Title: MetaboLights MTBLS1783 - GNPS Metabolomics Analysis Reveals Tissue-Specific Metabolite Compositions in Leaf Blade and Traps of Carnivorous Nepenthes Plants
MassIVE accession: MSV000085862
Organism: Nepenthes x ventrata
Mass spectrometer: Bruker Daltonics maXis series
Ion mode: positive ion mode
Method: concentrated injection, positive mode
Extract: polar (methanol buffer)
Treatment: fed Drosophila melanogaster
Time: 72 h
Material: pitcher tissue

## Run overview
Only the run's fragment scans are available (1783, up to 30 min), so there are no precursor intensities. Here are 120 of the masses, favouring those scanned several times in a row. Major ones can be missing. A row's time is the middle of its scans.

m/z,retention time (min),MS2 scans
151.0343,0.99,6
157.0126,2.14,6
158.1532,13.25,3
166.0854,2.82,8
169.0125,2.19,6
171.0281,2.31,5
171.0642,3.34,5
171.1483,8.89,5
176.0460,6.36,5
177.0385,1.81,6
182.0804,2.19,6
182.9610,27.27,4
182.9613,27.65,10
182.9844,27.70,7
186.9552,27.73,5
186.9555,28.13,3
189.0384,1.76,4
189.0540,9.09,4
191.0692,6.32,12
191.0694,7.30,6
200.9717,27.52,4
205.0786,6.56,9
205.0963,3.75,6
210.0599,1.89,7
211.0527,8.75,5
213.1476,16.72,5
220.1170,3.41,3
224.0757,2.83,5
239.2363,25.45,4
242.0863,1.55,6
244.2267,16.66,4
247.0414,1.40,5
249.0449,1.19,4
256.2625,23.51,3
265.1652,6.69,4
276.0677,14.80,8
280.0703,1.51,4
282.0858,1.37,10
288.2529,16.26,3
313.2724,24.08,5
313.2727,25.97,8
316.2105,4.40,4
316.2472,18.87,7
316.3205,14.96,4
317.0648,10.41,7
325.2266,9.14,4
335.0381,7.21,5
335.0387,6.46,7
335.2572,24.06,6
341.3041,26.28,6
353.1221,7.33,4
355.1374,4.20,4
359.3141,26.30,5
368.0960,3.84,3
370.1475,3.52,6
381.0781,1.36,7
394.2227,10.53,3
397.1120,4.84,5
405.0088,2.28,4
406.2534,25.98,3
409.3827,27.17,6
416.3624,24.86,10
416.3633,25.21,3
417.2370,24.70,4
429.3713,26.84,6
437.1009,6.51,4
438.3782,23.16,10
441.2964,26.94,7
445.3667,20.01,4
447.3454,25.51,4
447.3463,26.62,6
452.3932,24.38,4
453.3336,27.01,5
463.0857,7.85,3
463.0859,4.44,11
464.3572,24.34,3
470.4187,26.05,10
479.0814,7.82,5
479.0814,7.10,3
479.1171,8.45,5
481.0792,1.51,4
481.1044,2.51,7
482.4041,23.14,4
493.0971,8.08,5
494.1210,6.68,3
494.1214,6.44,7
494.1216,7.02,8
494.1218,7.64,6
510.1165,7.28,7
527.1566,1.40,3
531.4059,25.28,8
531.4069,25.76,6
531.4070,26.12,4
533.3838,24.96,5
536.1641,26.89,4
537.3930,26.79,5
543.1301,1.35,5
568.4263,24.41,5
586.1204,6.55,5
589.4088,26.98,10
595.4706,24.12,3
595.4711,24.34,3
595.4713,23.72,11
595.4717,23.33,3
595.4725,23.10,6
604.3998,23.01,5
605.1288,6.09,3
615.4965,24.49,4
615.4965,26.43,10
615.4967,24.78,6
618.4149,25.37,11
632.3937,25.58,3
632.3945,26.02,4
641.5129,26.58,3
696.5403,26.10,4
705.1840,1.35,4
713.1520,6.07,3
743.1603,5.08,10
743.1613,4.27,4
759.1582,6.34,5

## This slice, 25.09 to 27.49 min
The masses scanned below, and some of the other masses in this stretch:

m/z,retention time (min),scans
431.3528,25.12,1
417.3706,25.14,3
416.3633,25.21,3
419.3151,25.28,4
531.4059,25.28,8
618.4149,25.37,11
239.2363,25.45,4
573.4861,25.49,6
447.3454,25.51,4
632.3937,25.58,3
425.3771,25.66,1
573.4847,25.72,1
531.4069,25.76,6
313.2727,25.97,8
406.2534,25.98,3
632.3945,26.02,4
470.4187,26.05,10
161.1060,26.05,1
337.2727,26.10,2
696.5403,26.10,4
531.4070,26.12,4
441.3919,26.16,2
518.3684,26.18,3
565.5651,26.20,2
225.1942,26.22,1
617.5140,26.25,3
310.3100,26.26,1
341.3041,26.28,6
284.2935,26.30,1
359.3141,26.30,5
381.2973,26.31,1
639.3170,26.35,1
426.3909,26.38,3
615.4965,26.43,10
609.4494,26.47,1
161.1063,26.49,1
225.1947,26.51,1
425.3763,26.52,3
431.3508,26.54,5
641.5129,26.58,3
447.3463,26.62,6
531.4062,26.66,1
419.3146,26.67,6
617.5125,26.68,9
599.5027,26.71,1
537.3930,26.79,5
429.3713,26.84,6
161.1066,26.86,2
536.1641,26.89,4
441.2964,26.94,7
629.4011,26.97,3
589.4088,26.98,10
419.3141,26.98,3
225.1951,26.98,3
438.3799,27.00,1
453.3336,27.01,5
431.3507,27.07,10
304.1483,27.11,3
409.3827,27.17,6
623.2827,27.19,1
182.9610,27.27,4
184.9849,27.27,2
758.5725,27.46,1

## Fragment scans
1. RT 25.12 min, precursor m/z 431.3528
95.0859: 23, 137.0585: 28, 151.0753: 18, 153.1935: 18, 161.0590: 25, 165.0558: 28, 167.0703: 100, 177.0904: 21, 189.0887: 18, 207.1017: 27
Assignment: Composition C28H47O3+; not identified further. This scan alone may not settle the call. (p = 0.92).
Assigned peaks:
207.1017 = C12H15O3+
177.0904 = C11H13O2+
167.0703 = C9H11O3+
161.0590 = C10H9O2+
151.0753 = C9H11O2+
137.0585 = C8H9O2+
95.0859 = C7H11+

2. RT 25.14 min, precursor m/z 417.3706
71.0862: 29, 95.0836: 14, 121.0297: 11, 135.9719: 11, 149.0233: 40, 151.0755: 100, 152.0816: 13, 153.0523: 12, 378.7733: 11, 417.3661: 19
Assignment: Best ion formula, uncertain: C28H49O2+. (p = 0.86).
Candidates for C28H48O2 [M+H]+, with the chance of each:
20% Beta-tocopherol, Cc1cc(O)c(C)c2c1OC(C)(CCCC(C)CCCC(C)CCCC(C)C)CC2
5% Cc1cc2c(c(C)c1O)CCC(C)(CCCC(C)CCCC(C)CCCC(C)C)O2
4% 2,3-dimethyl-6-phytylhydroquinone, CC(=CCc1cc(O)c(C)c(C)c1O)CCCC(C)CCCC(C)CCCC(C)C
71% not listed
Assigned peaks:
151.0755 = C9H11O2+
71.0862 = C5H11+

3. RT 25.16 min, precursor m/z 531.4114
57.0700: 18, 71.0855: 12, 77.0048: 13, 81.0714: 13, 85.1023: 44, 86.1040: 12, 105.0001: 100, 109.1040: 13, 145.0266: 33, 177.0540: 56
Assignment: By mass alone: 71.0855 C5H11+, 57.0700 C4H9+.

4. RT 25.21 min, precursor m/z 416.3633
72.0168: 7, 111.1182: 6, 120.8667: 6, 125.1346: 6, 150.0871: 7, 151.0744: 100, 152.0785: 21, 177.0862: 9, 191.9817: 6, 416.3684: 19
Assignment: Tentative formulas, best first: C26H46N3O+ 0.14.

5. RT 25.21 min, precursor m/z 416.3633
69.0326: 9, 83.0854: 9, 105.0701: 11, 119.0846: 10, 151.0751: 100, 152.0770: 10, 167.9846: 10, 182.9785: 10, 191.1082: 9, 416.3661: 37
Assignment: By mass alone: 119.0846 C9H11+, 105.0701 C8H9+, 83.0854 C6H11+.

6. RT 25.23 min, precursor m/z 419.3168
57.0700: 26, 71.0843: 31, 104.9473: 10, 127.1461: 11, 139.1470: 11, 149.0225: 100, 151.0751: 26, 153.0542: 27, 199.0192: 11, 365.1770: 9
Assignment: Best ion formula, uncertain: C26H43O4+. (p = 0.86).
Assigned peaks:
153.0542 = C8H9O3+
151.0751 = C9H11O2+
149.0225 = C8H5O3+
139.1470 = C10H19+
71.0843 = C5H11+
57.0700 = C4H9+

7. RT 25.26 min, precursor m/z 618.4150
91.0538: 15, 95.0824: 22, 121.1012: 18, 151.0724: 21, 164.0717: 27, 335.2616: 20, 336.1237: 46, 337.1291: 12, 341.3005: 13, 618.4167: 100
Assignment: By mass alone: 121.1012 C9H13+, 91.0538 C7H7+.

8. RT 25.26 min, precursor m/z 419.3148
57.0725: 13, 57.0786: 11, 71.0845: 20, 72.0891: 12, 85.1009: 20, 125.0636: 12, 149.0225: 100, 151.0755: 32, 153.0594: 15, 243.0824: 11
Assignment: C26H43O4+; most likely C26H42O4 as [M+H]+. No structure assigned. (p = 0.88).
Candidates for C26H42O4 [M+H]+, with the chance of each:
13% Diisononyl phthalate, CC(C)CCCCCCOC(=O)c1ccccc1C(=O)OCCCCCCC(C)C
4% Octyl decyl phthalate, CCCCCCCCCCOC(=O)c1ccccc1C(=O)OCCCCCCCC
4% bis(4,5-dimethylheptyl) benzene-1,2-dicarboxylate, CCC(C)C(C)CCCOC(=O)c1ccccc1C(=O)OCCCC(C)C(C)CC
79% not listed
Assigned peaks:
151.0755 = C9H11O2+
149.0225 = C8H5O3+
85.1009 = C6H13+
71.0845 = C5H11+

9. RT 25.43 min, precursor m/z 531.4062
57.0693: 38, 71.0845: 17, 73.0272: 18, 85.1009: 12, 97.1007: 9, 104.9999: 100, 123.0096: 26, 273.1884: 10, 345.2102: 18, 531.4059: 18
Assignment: Level 3: C30H58O5S | [M+H]+ | CCCCCCCCCCCCOC(=O)CCSCCC(=O)OCCCCCCC(O)CCCCC or isomer The spectrum does not place double bonds or branches.
Assigned peaks:
531.4059 = precursor
345.2102 = C18H33O4S+
273.1884 = C15H29O2S+
123.0096 = C3H7O3S+
104.9999 = C3H5O2S+
97.1007 = C7H13+
85.1009 = C6H13+
73.0272 = C3H5O2+
71.0845 = C5H11+

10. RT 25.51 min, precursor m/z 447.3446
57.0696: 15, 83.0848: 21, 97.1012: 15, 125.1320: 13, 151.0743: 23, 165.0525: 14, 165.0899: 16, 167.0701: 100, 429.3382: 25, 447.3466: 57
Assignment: Composition C28H47O4+; not identified further. (p = 0.91).
Assigned peaks:
447.3466 = precursor
167.0701 = C9H11O3+
165.0899 = C10H13O2+
151.0743 = C9H11O2+
125.1320 = C9H17+
97.1012 = C7H13+
83.0848 = C6H11+
57.0696 = C4H9+

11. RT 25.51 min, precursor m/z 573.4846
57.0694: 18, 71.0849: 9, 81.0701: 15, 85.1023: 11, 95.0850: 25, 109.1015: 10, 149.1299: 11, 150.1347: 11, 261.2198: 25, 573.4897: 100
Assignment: Best ion formula, uncertain: C37H65O4+. (p = 0.65).
Assigned peaks:
573.4897 = precursor
261.2198 = C18H29O+
109.1015 = C8H13+
95.0850 = C7H11+
81.0701 = C6H9+
71.0849 = C5H11+
57.0694 = C4H9+

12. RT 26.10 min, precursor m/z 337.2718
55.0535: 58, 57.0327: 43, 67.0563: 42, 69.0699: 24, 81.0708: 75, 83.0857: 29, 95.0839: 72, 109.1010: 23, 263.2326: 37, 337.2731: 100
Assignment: Composition C21H37O3+; not identified further. This scan alone may not settle the call.

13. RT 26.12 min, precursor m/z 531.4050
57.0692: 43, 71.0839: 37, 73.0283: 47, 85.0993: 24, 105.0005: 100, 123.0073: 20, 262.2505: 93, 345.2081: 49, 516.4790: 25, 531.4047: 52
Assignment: [M+H]+ of C30H58O5S; a weak lead is CCCCCCCCCCCCOC(=O)CCSCCC(=O)OCCCCCCC(O)CCCCC or something close to it.

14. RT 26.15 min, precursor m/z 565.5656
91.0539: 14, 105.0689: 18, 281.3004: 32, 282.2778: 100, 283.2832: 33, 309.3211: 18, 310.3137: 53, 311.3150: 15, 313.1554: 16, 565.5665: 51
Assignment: Best ion formula, uncertain: C36H73N2O2+. This spectrum alone may not be enough to confirm it.

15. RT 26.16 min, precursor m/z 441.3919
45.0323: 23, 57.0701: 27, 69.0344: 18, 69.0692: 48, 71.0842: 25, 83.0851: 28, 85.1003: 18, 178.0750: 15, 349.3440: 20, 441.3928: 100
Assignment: Best ion formula, uncertain: C27H53O4+.

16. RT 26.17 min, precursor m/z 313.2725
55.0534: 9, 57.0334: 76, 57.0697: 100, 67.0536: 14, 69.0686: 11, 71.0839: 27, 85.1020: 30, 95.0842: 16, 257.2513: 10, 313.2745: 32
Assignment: Composition C19H37O3+; not identified further. (p = 1.00). Class: Glycerolipids.
Assigned peaks:
313.2745 = precursor
95.0842 = C7H11+
85.1020 = C6H13+
69.0686 = C5H9+
67.0536 = C5H7+
57.0697 = C4H9+
57.0334 = C3H5O+
55.0534 = C4H7+

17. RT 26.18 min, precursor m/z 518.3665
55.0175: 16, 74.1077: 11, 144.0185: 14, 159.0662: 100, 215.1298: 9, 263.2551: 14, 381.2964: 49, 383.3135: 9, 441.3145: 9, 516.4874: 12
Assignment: Best ion formula, uncertain: C27H52NO8+. This scan alone may not settle the call.

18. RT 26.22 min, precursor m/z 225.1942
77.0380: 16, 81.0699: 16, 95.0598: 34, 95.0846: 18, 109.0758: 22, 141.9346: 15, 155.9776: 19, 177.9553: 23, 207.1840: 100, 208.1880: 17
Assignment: Best ion formula, uncertain: C13H25N2O+. This scan alone may not settle the call. Some main peaks are unassigned, so the spectrum may be mixed.

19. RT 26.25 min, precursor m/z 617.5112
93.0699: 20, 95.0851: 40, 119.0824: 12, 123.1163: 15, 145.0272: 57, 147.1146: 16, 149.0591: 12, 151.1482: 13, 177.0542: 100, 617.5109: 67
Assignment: Best ion formula, uncertain: C39H69O5+. (p = 0.81).
Assigned peaks:
617.5109 = precursor
177.0542 = C10H9O3+
151.1482 = C11H19+
149.0591 = C9H9O2+
145.0272 = C9H5O2+
123.1163 = C9H15+
95.0851 = C7H11+
93.0699 = C7H9+

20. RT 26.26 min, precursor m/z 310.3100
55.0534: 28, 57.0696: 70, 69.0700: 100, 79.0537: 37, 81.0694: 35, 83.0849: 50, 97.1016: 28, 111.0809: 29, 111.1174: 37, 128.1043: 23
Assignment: Composition C20H40NO+; not identified further. (p = 0.98).
Assigned peaks:
111.1174 = C8H15+
111.0809 = C7H11O+
97.1016 = C7H13+
83.0849 = C6H11+
81.0694 = C6H9+
79.0537 = C6H7+
69.0700 = C5H9+
57.0696 = C4H9+
55.0534 = C4H7+

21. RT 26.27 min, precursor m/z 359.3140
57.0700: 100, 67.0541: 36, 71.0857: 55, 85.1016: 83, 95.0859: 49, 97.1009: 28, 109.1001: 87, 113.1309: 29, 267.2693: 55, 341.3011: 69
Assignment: Level 3: C21H42O4 | [M+H]+ | MG 18:0 or isomer. Branching and the place of the chain on the backbone are not determined.
Assigned peaks:
109.1001 = C8H13+
97.1009 = C7H13+
95.0859 = C7H11+
85.1016 = C6H13+
71.0857 = C5H11+
67.0541 = C5H7+
57.0700 = C4H9+

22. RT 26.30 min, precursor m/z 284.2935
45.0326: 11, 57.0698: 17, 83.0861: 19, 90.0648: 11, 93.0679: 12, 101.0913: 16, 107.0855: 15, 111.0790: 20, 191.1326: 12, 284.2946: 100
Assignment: C18H38NO+; most likely C18H37NO as [M+H]+. No structure assigned.

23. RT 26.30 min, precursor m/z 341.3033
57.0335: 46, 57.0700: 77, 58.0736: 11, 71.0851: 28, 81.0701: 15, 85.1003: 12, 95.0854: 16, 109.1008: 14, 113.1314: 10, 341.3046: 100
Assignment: Appears at about the same time as scan 21, and the two masses fit one molecule, C21H42O4, as [M+H]+ there and [M+H-H2O]+ here. The ion is then C21H41O3+.
Assigned peaks:
341.3046 = precursor
113.1314 = C8H17+
109.1008 = C8H13+
95.0854 = C7H11+
85.1003 = C6H13+
81.0701 = C6H9+
71.0851 = C5H11+
57.0700 = C4H9+
57.0335 = C3H5O+

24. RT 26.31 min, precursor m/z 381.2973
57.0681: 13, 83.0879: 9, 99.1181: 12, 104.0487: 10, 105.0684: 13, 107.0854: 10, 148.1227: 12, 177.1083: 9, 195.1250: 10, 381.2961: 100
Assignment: Appears at about the same time as scan 21, and the two masses fit one molecule, C21H42O4, as [M+H]+ there and [M+Na]+ here. So this ion is probably C21H42NaO4+.

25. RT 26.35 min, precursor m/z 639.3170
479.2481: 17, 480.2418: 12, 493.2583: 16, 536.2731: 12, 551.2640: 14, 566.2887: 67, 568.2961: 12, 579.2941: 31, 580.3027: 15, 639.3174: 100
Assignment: Best ion formula, uncertain: C37H43N4O6+. (p = 0.59).
Candidates for C37H42N4O6 [M+H]+, with the chance of each:
15% C=Cc1c(C)c2cc3nc(c(CC(=O)OC)c4nc(cc5[nH]c(cc1[nH]2)c(C)c5CC)C(C)=C4C(=O)OC)C(CCC(=O)OC)C3C
3% C=CCOC(=O)CCc1c(C=c2[nH]c3c(c2CCC(=O)OC)CCC2=C(CC)C(=O)N=C2C=3)[nH]c(C=C2NC(=O)C(C)C2=CC)c1C
82% not listed
Assigned peaks:
639.3174 = precursor
579.2941 = C35H39N4O4+ loss of C2H4O2
566.2887 = C36H40NO5+ loss of CH3N3O
551.2640 = C33H35N4O4+ loss of C4H8O2
536.2731 = C30H38N3O6+
493.2583 = C31H33N4O2+
480.2418 = C34H30N3+
479.2481 = C35H31N2+

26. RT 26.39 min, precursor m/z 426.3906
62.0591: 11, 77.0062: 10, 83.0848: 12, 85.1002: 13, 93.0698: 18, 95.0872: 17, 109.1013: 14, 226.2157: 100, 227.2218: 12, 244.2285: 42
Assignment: Best ion formula, uncertain: C26H52NO3+. This scan alone may not settle the call. (p = 0.89).
Assigned peaks:
226.2157 = C14H28NO+
109.1013 = C8H13+
93.0698 = C7H9+
85.1002 = C6H13+
83.0848 = C6H11+
62.0591 = C2H8NO+

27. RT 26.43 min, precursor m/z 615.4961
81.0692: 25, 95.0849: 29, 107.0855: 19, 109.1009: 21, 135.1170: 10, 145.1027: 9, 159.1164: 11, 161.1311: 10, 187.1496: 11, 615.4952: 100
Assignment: C39H67O5+; most likely C39H66O5 as [M+H]+. No structure assigned. (p = 0.91).
Assigned peaks:
161.1311 = C12H17+
159.1164 = C12H15+
135.1170 = C10H15+
109.1009 = C8H13+
107.0855 = C8H11+
95.0849 = C7H11+
81.0692 = C6H9+

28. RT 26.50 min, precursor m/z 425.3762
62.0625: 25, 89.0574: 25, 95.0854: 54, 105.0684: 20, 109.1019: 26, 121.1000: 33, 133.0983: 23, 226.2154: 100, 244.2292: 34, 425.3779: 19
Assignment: Composition C30H49O+; not identified further. This scan alone may not settle the call. Some main peaks are unassigned, so the spectrum may be mixed.

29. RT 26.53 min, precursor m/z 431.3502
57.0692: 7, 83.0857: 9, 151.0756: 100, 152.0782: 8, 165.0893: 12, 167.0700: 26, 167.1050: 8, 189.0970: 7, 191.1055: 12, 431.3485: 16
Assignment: Best ion formula, uncertain: C28H47O3+. (p = 0.89).
Assigned peaks:
431.3485 = precursor
191.1055 = C12H15O2+
167.1050 = C10H15O2+
167.0700 = C9H11O3+
151.0756 = C9H11O2+
83.0857 = C6H11+
57.0692 = C4H9+

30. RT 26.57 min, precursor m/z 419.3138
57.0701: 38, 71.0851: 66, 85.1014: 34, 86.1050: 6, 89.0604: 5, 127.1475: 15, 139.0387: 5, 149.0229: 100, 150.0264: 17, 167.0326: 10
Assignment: Level 3: related to the [M+H]+ ion of a known compound, CC(CC(=O)OCC=CCO)C1CCC2C3CCC4CC(O)CCC4(C)C3CCC12C, with -CH2 (-14.0157 Da). Formula C26H42O4, [M+H]+. The scaffold is a hypothesis.
Assigned peaks:
167.0326 = C8H7O4+
149.0229 = C8H5O3+
127.1475 = C9H19+
85.1014 = C6H13+
71.0851 = C5H11+
57.0701 = C4H9+

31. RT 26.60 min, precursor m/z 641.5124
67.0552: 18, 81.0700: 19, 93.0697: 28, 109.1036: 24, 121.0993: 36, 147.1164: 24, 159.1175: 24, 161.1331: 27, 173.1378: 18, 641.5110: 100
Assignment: Best ion formula, uncertain: C41H69O5+. This scan alone may not settle the call.

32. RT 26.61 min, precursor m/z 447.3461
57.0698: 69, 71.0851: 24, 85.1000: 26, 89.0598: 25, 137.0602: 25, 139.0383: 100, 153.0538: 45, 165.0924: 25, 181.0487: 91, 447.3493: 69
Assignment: By mass alone: 137.0602 C8H9O2+, 89.0598 C4H9O2+, 85.1000 C6H13+, 71.0851 C5H11+, 57.0698 C4H9+.

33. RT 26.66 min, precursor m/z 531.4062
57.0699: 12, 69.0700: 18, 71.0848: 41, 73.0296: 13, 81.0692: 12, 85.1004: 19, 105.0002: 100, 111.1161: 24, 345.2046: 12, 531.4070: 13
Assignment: Likely CCCCCCCCCCCCOC(=O)CCSCCC(=O)OCCCCCCC(O)CCCCC or a close isomer (C30H58O5S, [M+H]+). (p = 0.82).
Assigned peaks:
531.4070 = precursor
111.1161 = C8H15+
105.0002 = C3H5O2S+
85.1004 = C6H13+
81.0692 = C6H9+
71.0848 = C5H11+
69.0700 = C5H9+
57.0699 = C4H9+

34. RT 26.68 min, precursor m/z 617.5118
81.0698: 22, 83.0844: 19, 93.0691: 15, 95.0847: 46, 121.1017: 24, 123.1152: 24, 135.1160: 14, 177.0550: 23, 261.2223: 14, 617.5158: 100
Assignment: Best ion formula, uncertain: C39H69O5+. (p = 0.86).
Assigned peaks:
617.5158 = precursor
177.0550 = C10H9O3+
135.1160 = C10H15+
121.1017 = C9H13+
95.0847 = C7H11+
93.0691 = C7H9+
83.0844 = C6H11+
81.0698 = C6H9+

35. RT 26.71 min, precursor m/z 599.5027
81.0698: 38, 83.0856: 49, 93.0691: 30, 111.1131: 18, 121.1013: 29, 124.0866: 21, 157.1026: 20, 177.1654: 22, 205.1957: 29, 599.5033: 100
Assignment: Best ion formula, uncertain: C39H67O4+. This ion alone may not settle the call.

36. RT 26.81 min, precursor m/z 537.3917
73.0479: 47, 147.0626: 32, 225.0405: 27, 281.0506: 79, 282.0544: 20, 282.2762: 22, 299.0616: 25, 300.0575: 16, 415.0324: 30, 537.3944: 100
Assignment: Unassigned.

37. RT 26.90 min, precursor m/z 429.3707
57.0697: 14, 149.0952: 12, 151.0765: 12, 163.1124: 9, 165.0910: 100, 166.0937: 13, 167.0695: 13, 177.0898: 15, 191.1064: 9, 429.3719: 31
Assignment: Best ion formula, uncertain: C29H49O2+. (p = 0.82).
Assigned peaks:
429.3719 = precursor
191.1064 = C12H15O2+
177.0898 = C11H13O2+
165.0910 = C10H13O2+
149.0952 = C10H13O+
57.0697 = C4H9+

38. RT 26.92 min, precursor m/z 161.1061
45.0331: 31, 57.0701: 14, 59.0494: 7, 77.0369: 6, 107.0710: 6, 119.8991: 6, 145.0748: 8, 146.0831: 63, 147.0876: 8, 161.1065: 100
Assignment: Best ion formula, uncertain: C10H13N2+. (p = 0.59).
Assigned peaks:
161.1065 = precursor
146.0831 = C9H10N2+•
145.0748 = C9H9N2+ loss of CH4
57.0701 = C4H9+

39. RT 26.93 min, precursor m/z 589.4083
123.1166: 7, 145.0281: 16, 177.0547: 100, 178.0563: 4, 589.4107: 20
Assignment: Best ion formula, uncertain: C35H57O7+. (p = 0.80).
Assigned peaks:
589.4107 = precursor
177.0547 = C10H9O3+
145.0281 = C9H5O2+
123.1166 = C9H15+

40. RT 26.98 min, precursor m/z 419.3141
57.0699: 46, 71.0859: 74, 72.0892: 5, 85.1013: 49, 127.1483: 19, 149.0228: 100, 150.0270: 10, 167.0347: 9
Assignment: Tentative formulas, best first: C26H43O4+ 0.73. If right, neutral C26H42O4, [M+H]+. If C26H43O4+: peaks explained: 149.0228 C8H5O3+, 127.1483 C9H19+, 85.1013 C6H13+, 71.0859 C5H11+, 57.0699 C4H9+. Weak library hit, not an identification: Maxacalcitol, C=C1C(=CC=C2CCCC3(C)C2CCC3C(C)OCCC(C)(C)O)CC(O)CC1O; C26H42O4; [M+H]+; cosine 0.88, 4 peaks. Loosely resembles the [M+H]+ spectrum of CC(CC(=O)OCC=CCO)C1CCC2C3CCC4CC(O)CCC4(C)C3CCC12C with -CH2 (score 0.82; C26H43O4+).

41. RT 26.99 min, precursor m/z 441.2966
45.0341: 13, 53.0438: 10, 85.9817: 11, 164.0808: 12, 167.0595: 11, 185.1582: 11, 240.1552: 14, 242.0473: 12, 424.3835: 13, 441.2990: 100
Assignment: Best ion formula, uncertain: C26H42NaO4+. This scan alone may not settle the call.

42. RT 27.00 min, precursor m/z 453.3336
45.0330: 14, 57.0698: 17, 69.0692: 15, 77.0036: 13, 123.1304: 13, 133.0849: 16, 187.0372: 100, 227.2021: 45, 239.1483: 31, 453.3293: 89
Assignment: By mass alone: 69.0692 C5H9+, 57.0698 C4H9+, 45.0330 C2H5O+.

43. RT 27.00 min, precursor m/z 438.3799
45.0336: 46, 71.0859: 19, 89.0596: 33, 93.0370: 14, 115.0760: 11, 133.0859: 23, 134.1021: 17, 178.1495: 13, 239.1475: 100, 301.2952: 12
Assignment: Best ion formula, uncertain: C23H52NO6+. This scan alone may not settle the call. (p = 0.71).
Candidates for C23H48O6 [M+NH4]+, with the chance of each:
24% 2-[2-[2-[2-(2-tridecoxyethoxy)ethoxy]ethoxy]ethoxy]ethanol, CCCCCCCCCCCCCOCCOCCOCCOCCOCCO
4% CCCCCCCCCC(CCC)OCCOCCOCCOCCOCCO
72% not listed
Assigned peaks:
239.1475 = C10H23O6+
115.0760 = C6H11O2+
71.0859 = C5H11+
45.0336 = C2H5O+

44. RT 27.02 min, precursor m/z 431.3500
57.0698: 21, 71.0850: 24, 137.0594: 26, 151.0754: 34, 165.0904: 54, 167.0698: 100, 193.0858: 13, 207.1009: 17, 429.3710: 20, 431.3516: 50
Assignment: Best ion formula, uncertain: C28H47O3+. (p = 0.78).
Candidates for C28H46O3 [M+H]+, with the chance of each:
9% CC(=CCC1=C(O)C(C)=C(C)C(=O)C1=O)CCCC(C)CCCC(C)CCCC(C)C
7% CC1=C(C)C2=C(CCC(C)(CCCC(C)CCCC(C)CCCC(C)C)O2)C(=O)C1=O
4% COC1=C(CC=C(C)CCCC(C)CCCC(C)CCCC(C)C)C(=O)C(C)=CC1=O
3% Cc1c(O)cc2c(c1C)OC(C)(CCCC(C)CCCC(C)CCCC(C)C)CC2=O
77% not listed
Assigned peaks:
431.3516 = precursor
207.1009 = C12H15O3+
193.0858 = C11H13O3+
167.0698 = C9H11O3+
165.0904 = C10H13O2+
151.0754 = C9H11O2+
137.0594 = C8H9O2+
71.0850 = C5H11+
57.0698 = C4H9+

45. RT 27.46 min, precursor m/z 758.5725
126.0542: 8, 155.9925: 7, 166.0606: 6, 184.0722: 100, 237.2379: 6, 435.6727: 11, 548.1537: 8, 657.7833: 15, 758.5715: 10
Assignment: Likely the lipid PC 34:2 (C42H80NO8P, [M+H]+). This scan alone may not settle the call. (p = 0.71).
Assigned peaks:
758.5715 = precursor
184.0722 = C5H15NO4P+
126.0542 = C6H8NO2+

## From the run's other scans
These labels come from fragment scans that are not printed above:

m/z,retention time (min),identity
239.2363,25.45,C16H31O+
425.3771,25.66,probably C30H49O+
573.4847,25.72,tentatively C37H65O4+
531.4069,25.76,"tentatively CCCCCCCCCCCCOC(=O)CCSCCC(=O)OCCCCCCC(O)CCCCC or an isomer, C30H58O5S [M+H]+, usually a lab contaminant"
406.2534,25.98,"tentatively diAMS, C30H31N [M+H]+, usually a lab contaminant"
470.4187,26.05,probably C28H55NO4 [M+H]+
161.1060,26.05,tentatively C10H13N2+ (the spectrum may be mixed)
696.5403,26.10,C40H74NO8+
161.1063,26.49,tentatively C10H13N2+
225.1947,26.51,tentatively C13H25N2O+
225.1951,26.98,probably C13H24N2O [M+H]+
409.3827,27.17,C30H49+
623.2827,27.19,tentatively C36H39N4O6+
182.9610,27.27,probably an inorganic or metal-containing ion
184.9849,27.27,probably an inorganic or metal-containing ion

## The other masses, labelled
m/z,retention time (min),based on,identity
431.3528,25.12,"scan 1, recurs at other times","probably C28H47O3+ (perhaps background, or a peak's tail)"
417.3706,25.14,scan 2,tentatively C28H49O2+
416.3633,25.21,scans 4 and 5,unknown
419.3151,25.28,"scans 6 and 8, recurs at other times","probably C26H42O4 [M+H]+ (perhaps background, or a peak's tail)"
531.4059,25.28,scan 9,"tentatively CCCCCCCCCCCCOC(=O)CCSCCC(=O)OCCCCCCC(O)CCCCC or an isomer, C30H58O5S [M+H]+, usually a lab contaminant"
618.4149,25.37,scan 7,unknown
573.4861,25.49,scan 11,tentatively C37H65O4+
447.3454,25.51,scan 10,C28H47O4+
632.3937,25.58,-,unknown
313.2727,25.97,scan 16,C19H37O3+
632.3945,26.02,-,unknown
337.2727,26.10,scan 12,probably C21H37O3+
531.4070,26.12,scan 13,"tentatively CCCCCCCCCCCCOC(=O)CCSCCC(=O)OCCCCCCC(O)CCCCC or an isomer, C30H58O5S [M+H]+, usually a lab contaminant"
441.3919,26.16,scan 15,tentatively C27H53O4+
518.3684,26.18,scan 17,tentatively C27H52NO8+
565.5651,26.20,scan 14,tentatively C36H73N2O2+
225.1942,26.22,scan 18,tentatively C13H25N2O+ (the spectrum may be mixed)
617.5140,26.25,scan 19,tentatively C39H69O5+
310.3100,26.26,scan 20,C20H40NO+
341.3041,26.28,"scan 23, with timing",probably [M+H-H2O]+ of the molecule that gives 359.3141 (tentatively MG 18:0 or an isomer)
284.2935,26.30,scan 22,probably C18H37NO [M+H]+
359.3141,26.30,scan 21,"tentatively MG 18:0 or an isomer, C21H42O4 [M+H]+"
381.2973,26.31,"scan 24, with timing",probably [M+Na]+ of the molecule that gives 359.3141 (tentatively MG 18:0 or an isomer)
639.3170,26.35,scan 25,tentatively C37H43N4O6+
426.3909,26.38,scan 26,tentatively C26H52NO3+
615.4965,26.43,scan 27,probably C39H66O5 [M+H]+
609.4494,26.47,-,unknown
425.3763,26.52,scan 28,probably C30H49O+ (the spectrum may be mixed)
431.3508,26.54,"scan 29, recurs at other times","tentatively C28H47O3+ (perhaps background, or a peak's tail)"
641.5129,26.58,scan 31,tentatively C41H69O5+
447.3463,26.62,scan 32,unknown
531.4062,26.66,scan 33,"likely CCCCCCCCCCCCOC(=O)CCSCCC(=O)OCCCCCCC(O)CCCCC or an isomer, C30H58O5S [M+H]+, usually a lab contaminant"
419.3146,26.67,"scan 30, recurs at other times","probably C26H42O4 [M+H]+ (perhaps background, or a peak's tail)"
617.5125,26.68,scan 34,tentatively C39H69O5+
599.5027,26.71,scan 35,tentatively C39H67O4+
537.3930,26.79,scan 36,unknown
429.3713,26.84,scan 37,tentatively C29H49O2+
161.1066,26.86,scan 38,tentatively C10H13N2+
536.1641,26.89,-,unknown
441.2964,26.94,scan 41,tentatively C26H42NaO4+
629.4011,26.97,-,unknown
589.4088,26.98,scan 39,tentatively C35H57O7+
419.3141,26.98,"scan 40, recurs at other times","unknown (perhaps background, or a peak's tail)"
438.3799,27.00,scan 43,tentatively C23H52NO6+
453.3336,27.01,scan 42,unknown
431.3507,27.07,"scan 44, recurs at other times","tentatively C28H47O3+ (perhaps background, or a peak's tail)"
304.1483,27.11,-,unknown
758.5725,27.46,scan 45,"likely PC 34:2, C42H80NO8P [M+H]+"

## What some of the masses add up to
- At 26.30 min, 3 masses probably come from one molecule, tentatively MG 18:0 or an isomer (C21H42O4): 359.3141 [M+H]+, 381.2973 [M+Na]+ and 341.3041 [M+H-H2O]+.